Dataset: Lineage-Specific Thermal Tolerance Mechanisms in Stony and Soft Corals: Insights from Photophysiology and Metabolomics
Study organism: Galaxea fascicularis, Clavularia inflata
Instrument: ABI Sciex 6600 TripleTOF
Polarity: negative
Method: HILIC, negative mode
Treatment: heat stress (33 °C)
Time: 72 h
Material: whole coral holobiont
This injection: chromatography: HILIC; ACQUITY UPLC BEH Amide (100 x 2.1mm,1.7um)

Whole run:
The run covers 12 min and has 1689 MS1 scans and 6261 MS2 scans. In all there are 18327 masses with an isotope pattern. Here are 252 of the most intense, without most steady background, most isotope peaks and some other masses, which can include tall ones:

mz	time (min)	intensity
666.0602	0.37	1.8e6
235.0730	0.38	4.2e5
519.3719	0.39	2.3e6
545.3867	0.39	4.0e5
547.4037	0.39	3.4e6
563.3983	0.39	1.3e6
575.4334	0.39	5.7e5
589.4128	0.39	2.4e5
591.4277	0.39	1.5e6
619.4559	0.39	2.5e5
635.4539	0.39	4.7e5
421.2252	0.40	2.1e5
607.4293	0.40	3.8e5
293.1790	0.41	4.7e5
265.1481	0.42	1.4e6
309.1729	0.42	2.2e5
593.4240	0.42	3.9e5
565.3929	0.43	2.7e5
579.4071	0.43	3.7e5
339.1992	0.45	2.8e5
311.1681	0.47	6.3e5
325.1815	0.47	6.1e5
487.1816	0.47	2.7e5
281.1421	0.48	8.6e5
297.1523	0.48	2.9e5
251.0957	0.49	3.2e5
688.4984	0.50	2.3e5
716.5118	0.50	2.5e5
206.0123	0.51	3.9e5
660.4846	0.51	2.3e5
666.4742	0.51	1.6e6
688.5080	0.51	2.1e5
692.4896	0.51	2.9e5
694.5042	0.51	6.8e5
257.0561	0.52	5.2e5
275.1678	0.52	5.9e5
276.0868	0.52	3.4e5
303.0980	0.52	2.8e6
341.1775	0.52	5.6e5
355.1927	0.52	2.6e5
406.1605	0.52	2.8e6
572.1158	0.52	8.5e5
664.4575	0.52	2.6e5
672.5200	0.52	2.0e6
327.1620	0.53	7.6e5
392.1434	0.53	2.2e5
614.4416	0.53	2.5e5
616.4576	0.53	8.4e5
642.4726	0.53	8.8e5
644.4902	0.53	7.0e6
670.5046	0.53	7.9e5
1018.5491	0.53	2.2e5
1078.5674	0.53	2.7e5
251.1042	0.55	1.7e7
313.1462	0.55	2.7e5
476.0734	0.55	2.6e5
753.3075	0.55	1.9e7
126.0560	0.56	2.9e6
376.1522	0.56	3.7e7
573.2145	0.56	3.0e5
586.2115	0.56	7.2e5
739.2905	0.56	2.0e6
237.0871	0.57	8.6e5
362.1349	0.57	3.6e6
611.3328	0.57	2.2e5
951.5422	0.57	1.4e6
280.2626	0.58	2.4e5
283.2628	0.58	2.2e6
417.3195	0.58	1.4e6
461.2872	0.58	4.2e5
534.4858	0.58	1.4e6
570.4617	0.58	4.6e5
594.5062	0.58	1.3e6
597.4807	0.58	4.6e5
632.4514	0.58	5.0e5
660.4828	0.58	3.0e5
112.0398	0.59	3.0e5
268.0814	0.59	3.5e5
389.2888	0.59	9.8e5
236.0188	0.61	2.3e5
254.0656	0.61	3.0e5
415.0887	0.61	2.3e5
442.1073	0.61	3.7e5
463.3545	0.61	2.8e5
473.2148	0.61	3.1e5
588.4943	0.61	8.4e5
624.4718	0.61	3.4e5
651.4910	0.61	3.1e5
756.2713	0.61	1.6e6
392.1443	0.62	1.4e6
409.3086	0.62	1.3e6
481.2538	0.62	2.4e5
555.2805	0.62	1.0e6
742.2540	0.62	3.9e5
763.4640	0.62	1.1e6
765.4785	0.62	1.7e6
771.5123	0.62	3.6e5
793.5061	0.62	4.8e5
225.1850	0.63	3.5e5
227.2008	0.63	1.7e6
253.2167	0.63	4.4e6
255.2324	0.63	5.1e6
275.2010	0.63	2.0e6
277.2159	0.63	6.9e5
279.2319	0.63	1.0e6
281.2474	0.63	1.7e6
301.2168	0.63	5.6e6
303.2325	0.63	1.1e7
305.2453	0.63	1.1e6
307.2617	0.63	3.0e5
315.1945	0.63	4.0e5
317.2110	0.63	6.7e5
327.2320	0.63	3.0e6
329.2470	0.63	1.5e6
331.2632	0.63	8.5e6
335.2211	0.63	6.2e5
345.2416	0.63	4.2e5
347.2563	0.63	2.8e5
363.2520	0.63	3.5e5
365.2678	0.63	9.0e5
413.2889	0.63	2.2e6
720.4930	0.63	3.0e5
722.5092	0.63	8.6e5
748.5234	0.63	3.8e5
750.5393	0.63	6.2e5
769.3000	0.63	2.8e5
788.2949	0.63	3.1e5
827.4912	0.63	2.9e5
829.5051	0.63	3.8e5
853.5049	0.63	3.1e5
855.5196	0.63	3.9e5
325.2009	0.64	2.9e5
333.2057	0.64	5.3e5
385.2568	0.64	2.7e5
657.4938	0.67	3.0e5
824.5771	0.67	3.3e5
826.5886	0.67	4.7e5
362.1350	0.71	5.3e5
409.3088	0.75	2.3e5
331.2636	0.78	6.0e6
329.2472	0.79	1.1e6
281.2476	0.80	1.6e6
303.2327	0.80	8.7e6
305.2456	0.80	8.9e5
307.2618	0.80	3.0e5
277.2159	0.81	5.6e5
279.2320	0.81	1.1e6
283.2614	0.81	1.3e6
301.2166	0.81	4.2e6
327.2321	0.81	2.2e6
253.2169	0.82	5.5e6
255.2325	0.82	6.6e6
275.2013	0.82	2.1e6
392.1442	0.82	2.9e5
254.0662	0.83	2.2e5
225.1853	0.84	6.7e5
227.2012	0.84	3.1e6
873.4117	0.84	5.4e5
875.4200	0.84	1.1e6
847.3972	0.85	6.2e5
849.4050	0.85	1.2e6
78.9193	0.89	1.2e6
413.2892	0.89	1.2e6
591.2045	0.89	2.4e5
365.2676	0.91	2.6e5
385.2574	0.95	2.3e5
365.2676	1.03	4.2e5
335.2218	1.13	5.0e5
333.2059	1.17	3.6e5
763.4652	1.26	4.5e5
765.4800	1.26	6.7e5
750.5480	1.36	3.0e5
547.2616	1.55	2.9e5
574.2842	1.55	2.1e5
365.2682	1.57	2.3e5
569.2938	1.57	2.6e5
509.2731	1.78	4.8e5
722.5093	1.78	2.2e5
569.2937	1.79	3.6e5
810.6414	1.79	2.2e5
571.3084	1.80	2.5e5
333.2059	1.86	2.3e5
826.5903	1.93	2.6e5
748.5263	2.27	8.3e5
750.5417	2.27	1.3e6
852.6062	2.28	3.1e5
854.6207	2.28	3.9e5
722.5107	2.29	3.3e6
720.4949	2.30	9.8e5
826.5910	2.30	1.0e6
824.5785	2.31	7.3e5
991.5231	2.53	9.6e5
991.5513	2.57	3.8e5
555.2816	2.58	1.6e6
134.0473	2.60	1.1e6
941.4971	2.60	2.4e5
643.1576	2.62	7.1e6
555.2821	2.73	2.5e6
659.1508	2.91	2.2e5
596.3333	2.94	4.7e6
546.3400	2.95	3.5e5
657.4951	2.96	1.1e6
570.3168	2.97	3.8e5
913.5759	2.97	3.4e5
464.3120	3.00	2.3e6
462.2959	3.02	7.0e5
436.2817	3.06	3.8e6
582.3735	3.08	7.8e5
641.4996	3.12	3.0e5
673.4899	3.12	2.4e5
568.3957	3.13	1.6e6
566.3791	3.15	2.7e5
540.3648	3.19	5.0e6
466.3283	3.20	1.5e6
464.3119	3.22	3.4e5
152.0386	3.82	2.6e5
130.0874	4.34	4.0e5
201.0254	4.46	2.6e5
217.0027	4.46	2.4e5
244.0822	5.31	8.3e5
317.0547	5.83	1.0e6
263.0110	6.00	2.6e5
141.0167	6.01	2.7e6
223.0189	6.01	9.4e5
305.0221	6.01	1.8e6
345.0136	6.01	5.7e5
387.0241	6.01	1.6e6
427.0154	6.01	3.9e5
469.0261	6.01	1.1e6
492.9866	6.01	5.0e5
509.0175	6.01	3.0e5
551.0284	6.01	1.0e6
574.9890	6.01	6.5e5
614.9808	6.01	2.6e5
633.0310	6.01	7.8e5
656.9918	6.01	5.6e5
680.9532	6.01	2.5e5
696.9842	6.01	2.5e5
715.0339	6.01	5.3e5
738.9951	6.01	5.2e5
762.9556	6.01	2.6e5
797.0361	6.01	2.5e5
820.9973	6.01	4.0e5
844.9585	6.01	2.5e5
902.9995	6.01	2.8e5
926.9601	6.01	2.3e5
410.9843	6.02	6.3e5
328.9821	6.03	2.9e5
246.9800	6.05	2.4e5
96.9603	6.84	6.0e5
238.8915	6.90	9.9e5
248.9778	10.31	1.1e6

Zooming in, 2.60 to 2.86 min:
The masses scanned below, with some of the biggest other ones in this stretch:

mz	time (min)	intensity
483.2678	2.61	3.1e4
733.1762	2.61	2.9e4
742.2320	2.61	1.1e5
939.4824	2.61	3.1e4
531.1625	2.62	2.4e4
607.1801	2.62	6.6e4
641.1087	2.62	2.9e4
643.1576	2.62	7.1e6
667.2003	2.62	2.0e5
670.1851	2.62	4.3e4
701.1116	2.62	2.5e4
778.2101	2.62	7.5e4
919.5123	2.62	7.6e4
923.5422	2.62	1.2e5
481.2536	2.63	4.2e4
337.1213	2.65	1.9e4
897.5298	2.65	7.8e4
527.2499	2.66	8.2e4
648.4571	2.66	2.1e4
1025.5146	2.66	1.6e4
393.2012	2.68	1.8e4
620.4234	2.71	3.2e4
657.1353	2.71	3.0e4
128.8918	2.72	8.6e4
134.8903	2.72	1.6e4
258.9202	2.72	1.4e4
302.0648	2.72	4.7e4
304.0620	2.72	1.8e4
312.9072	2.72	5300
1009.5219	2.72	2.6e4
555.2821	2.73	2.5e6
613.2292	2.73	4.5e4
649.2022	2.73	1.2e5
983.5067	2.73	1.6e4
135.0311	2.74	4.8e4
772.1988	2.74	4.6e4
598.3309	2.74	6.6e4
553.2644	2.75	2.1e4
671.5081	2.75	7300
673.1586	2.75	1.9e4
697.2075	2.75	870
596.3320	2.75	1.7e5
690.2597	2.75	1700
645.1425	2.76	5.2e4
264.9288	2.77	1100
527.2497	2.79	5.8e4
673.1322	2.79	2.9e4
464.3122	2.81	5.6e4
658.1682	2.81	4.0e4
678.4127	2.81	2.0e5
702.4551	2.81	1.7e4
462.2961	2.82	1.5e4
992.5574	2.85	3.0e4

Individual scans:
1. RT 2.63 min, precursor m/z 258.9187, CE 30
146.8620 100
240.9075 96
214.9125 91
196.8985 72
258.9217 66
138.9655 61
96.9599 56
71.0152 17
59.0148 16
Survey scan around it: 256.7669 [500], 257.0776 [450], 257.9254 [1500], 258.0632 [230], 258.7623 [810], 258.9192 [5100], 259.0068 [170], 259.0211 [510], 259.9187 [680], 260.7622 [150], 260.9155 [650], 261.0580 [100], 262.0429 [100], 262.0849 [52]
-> Reads as inorganic or metal-containing ion. (p = 0.80)

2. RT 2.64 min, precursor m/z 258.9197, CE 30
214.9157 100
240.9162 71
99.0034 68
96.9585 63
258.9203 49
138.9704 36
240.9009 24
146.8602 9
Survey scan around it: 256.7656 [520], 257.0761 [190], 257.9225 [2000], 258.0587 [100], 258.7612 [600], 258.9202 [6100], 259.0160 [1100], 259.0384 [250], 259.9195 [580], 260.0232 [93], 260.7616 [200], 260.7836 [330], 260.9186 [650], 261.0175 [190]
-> Reads as inorganic or metal-containing ion. (p = 0.80)

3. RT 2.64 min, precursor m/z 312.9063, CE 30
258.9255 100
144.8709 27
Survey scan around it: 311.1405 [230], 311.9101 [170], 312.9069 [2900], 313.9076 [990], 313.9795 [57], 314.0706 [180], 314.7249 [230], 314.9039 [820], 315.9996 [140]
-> Reads as inorganic or metal-containing ion. A better scan would help confirm this. (p = 0.78)

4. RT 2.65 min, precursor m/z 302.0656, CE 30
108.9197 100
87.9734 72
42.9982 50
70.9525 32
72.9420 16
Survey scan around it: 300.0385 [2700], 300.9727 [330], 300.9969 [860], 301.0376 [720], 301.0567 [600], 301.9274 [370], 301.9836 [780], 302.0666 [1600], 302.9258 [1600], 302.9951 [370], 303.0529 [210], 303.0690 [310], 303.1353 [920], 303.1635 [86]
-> Ion formula probably C10H13ClN5O4-. Another ion of the same compound would help confirm this. Much of the strong signal is not assigned to this ion.

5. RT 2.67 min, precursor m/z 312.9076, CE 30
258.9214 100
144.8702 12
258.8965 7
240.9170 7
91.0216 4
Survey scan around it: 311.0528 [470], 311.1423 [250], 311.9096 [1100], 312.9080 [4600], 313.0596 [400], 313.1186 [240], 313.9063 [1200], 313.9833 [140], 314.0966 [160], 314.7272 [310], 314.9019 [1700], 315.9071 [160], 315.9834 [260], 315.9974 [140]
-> Reads as inorganic or metal-containing ion. A better scan would help confirm this. (p = 0.78)

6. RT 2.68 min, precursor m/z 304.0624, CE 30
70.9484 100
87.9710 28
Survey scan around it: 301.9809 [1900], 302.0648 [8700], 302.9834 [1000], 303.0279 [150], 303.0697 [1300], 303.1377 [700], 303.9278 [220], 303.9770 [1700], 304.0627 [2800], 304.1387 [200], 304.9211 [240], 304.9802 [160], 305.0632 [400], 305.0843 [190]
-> Reads as inorganic or metal-containing ion. A better scan would help confirm this. (p = 0.78)

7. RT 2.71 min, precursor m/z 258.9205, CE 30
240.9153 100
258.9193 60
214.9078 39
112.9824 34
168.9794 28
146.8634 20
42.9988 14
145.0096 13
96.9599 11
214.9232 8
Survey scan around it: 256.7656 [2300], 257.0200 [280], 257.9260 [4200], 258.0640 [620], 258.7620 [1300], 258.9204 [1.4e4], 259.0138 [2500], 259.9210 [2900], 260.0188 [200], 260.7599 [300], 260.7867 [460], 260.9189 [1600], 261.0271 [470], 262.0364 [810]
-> Reads as inorganic or metal-containing ion. A better scan would help confirm this. (p = 0.78)

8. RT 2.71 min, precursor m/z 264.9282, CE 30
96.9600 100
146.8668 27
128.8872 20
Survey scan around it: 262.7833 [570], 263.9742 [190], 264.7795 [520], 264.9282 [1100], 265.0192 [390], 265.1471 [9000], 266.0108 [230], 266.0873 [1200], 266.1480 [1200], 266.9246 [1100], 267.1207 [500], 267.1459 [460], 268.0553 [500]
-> Reads as inorganic or metal-containing ion. (p = 0.80) The spectrum may be mixed.

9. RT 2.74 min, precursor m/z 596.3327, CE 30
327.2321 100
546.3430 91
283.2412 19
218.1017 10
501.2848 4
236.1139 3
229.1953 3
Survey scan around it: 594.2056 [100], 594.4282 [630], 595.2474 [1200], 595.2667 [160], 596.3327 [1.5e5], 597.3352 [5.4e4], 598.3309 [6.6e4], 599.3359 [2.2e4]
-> Tentatively LDGCC 22:6, CCC=CCC=CCC=CCC=CCC=CCC=CCCC(=O)OCC(O)COC(OCC[N+](C)(C)C)C(=O)[O-] or a related isomer (C32H51NO7, [M+Cl]-). (p = 0.52).
Annotated peaks: 218.1017 C9H16NO5-; 283.2412 C21H31-; 327.2321 C22H31O2-; 546.3430 C31H48NO7- loss of CH3Cl

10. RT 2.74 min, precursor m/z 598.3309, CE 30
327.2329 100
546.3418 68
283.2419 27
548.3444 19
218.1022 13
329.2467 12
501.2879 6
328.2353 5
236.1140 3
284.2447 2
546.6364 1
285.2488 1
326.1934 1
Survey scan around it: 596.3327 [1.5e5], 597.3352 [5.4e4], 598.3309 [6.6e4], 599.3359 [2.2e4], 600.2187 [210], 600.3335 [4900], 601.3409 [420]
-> Formula candidates: C27H53NO11P- 0.34. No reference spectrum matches.

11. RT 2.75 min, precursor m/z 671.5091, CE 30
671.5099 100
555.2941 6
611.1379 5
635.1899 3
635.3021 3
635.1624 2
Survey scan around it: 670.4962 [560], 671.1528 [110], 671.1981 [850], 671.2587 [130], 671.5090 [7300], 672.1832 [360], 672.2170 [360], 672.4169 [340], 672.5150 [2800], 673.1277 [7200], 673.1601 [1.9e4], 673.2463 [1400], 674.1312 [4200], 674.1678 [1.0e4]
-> Ion formula probably C37H72N2O6P-. A better scan would help confirm this.

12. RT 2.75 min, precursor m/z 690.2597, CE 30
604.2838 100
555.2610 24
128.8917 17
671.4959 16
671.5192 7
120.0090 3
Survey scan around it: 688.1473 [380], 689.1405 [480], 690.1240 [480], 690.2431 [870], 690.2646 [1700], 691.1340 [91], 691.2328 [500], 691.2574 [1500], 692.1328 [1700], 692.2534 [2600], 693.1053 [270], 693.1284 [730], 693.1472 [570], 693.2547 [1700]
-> Formula candidates: C41H41NO7P- 0.21. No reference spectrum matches.

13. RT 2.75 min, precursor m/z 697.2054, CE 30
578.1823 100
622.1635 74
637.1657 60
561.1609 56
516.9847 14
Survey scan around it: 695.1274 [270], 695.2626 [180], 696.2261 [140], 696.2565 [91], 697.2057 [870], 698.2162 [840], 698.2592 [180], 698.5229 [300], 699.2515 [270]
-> Formula candidates: C30H37N2O17- 0.11. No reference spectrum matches.

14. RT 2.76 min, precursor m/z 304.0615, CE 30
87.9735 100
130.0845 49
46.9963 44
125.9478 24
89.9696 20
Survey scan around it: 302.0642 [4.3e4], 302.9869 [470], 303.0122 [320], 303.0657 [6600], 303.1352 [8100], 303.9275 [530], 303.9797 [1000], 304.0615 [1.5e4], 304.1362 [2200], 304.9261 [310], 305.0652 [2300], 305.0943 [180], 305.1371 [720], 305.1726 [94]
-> Reads as inorganic or metal-containing ion. A better scan would help confirm this. (p = 0.78)

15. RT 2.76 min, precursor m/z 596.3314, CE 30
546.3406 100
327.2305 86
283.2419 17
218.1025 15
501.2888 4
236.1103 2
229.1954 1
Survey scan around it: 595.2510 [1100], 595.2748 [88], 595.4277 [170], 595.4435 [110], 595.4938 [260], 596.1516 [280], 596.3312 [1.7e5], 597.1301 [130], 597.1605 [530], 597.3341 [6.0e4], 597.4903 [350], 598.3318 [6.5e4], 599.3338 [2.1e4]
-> Tentatively LDGCC 22:6, CCC=CCC=CCC=CCC=CCC=CCC=CCCC(=O)OCC(O)COC(OCC[N+](C)(C)C)C(=O)[O-] or a related isomer (C32H51NO7, [M+Cl]-). (p = 0.52).
Annotated peaks: 218.1025 C9H16NO5-; 283.2419 C21H31-; 327.2305 C22H31O2-; 546.3406 C31H48NO7- loss of CH3Cl

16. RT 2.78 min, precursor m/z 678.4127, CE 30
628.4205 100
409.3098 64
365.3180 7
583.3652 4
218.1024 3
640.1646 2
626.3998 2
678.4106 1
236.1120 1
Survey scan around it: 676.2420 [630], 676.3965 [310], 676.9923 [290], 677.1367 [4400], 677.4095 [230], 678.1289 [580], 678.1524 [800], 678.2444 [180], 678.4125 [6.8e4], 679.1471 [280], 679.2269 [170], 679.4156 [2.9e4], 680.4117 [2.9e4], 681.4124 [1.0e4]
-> Tentatively CCC=CCC=CCC=CCC=CCC=CCC=CCC=CCCCCCC(=O)OCC(O)COC(OCC[N+](C)(C)C)C(=O)[O-] or a related isomer (C38H61NO7, [M+Cl]-). (p = 0.66).
Annotated peaks: 628.4205 C37H58NO7- loss of CH3Cl; 678.4106 C38H61ClNO7- (precursor)

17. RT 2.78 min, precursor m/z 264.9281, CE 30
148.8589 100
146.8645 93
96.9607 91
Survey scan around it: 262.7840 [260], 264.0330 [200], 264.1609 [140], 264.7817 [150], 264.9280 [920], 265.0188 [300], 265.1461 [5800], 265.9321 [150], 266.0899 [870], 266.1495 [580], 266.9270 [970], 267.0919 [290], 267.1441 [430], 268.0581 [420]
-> Reads as inorganic or metal-containing ion. A better scan would help confirm this. (p = 0.78) The spectrum may be mixed.

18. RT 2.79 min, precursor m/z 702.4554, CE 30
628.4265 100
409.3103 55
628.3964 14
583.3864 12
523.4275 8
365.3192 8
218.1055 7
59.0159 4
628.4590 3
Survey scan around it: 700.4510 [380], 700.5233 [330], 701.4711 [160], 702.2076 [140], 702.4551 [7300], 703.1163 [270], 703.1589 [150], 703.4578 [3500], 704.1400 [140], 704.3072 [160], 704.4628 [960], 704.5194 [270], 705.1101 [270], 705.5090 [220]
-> Elutes with scan 16, and the two masses fit one molecule, C38H61NO7, as [M+Cl]- there and [M+CH3COO]- here. That would make the ion C40H64NO9-.

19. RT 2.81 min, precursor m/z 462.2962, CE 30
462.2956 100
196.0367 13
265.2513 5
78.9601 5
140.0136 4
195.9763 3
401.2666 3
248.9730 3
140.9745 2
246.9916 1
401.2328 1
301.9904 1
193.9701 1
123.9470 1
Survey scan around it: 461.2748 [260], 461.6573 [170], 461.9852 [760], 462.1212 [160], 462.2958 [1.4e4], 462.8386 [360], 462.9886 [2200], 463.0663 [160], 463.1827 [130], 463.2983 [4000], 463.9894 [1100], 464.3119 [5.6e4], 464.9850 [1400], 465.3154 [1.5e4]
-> Composition C23H45NO6P-; not identified further.

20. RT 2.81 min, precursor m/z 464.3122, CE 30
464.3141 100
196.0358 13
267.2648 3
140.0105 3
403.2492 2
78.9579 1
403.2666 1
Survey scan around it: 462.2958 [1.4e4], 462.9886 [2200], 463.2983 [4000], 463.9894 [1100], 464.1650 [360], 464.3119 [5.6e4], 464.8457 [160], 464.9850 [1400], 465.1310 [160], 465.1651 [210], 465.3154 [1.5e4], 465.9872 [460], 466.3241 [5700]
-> Formula candidates: C25H42N3O5- 0.20. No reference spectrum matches.

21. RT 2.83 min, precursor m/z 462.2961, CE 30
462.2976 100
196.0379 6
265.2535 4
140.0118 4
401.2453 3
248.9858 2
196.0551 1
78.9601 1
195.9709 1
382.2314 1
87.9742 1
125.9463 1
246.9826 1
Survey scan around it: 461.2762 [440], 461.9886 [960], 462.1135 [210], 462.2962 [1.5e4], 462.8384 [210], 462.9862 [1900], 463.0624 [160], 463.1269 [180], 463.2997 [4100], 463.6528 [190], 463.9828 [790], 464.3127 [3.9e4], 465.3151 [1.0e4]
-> Composition C23H45NO6P-; not identified further. (p = 0.99). Likely class: Glycerophospholipids.
Annotated peaks: 140.0118 C2H7NO4P-; 196.0379 C5H11NO5P-; 265.2535 C18H33O-; 401.2453 C21H38O5P- loss of C2H7NO; 462.2976 C23H45NO6P- (precursor)

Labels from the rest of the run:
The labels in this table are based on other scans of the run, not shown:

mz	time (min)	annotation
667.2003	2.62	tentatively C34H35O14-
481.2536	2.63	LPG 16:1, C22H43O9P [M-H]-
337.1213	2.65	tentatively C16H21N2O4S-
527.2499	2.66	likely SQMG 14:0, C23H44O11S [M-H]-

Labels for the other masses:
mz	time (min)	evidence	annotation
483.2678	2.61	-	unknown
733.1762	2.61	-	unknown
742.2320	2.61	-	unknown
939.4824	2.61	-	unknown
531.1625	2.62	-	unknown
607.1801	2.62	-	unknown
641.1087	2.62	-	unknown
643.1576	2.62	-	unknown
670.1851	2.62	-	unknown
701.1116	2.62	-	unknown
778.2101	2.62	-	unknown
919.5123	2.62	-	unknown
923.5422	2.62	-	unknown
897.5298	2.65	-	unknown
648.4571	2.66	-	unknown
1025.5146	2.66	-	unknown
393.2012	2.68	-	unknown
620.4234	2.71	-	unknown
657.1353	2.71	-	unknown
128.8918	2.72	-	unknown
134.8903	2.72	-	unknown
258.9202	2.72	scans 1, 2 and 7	probably an inorganic or metal-containing ion
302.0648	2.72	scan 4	tentatively C10H13ClN5O4- (the spectrum may be mixed)
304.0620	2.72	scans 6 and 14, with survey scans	probably an isotope peak of 302.0648
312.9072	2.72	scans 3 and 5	probably an inorganic or metal-containing ion
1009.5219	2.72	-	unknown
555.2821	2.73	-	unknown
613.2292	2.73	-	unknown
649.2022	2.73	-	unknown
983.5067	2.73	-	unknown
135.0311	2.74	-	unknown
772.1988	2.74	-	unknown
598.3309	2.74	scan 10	unknown
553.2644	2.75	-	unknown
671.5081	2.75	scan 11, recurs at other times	tentatively C37H72N2O6P- (perhaps background, or a peak's tail)
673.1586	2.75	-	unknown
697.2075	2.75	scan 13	unknown
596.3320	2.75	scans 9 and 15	tentatively LDGCC 22:6 or an isomer, C32H51NO7 [M+Cl]-
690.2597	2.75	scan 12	unknown
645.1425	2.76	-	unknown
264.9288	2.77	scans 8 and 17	probably an inorganic or metal-containing ion
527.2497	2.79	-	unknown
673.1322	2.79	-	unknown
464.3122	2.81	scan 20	unknown
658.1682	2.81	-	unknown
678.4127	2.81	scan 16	tentatively CCC=CCC=CCC=CCC=CCC=CCC=CCC=CCCCCCC(=O)OCC(O)COC(OCC[N+](C)(C)C)C(=O)[O-] or an isomer, C38H61NO7 [M+Cl]-
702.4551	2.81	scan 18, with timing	probably [M+CH3COO]- of the molecule that gives 678.4127 (C38H61NO7)
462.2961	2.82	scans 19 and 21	probably C23H45NO6P-
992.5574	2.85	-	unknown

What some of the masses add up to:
- At 2.81 min, 2 masses probably come from one molecule, tentatively CCC=CCC=CCC=CCC=CCC=CCC=CCC=CCCCCCC(=O)OCC(O)COC(OCC[N+](C)(C)C)C(=O)[O-] or an isomer (C38H61NO7): 678.4127 [M+Cl]- and 702.4551 [M+CH3COO]-.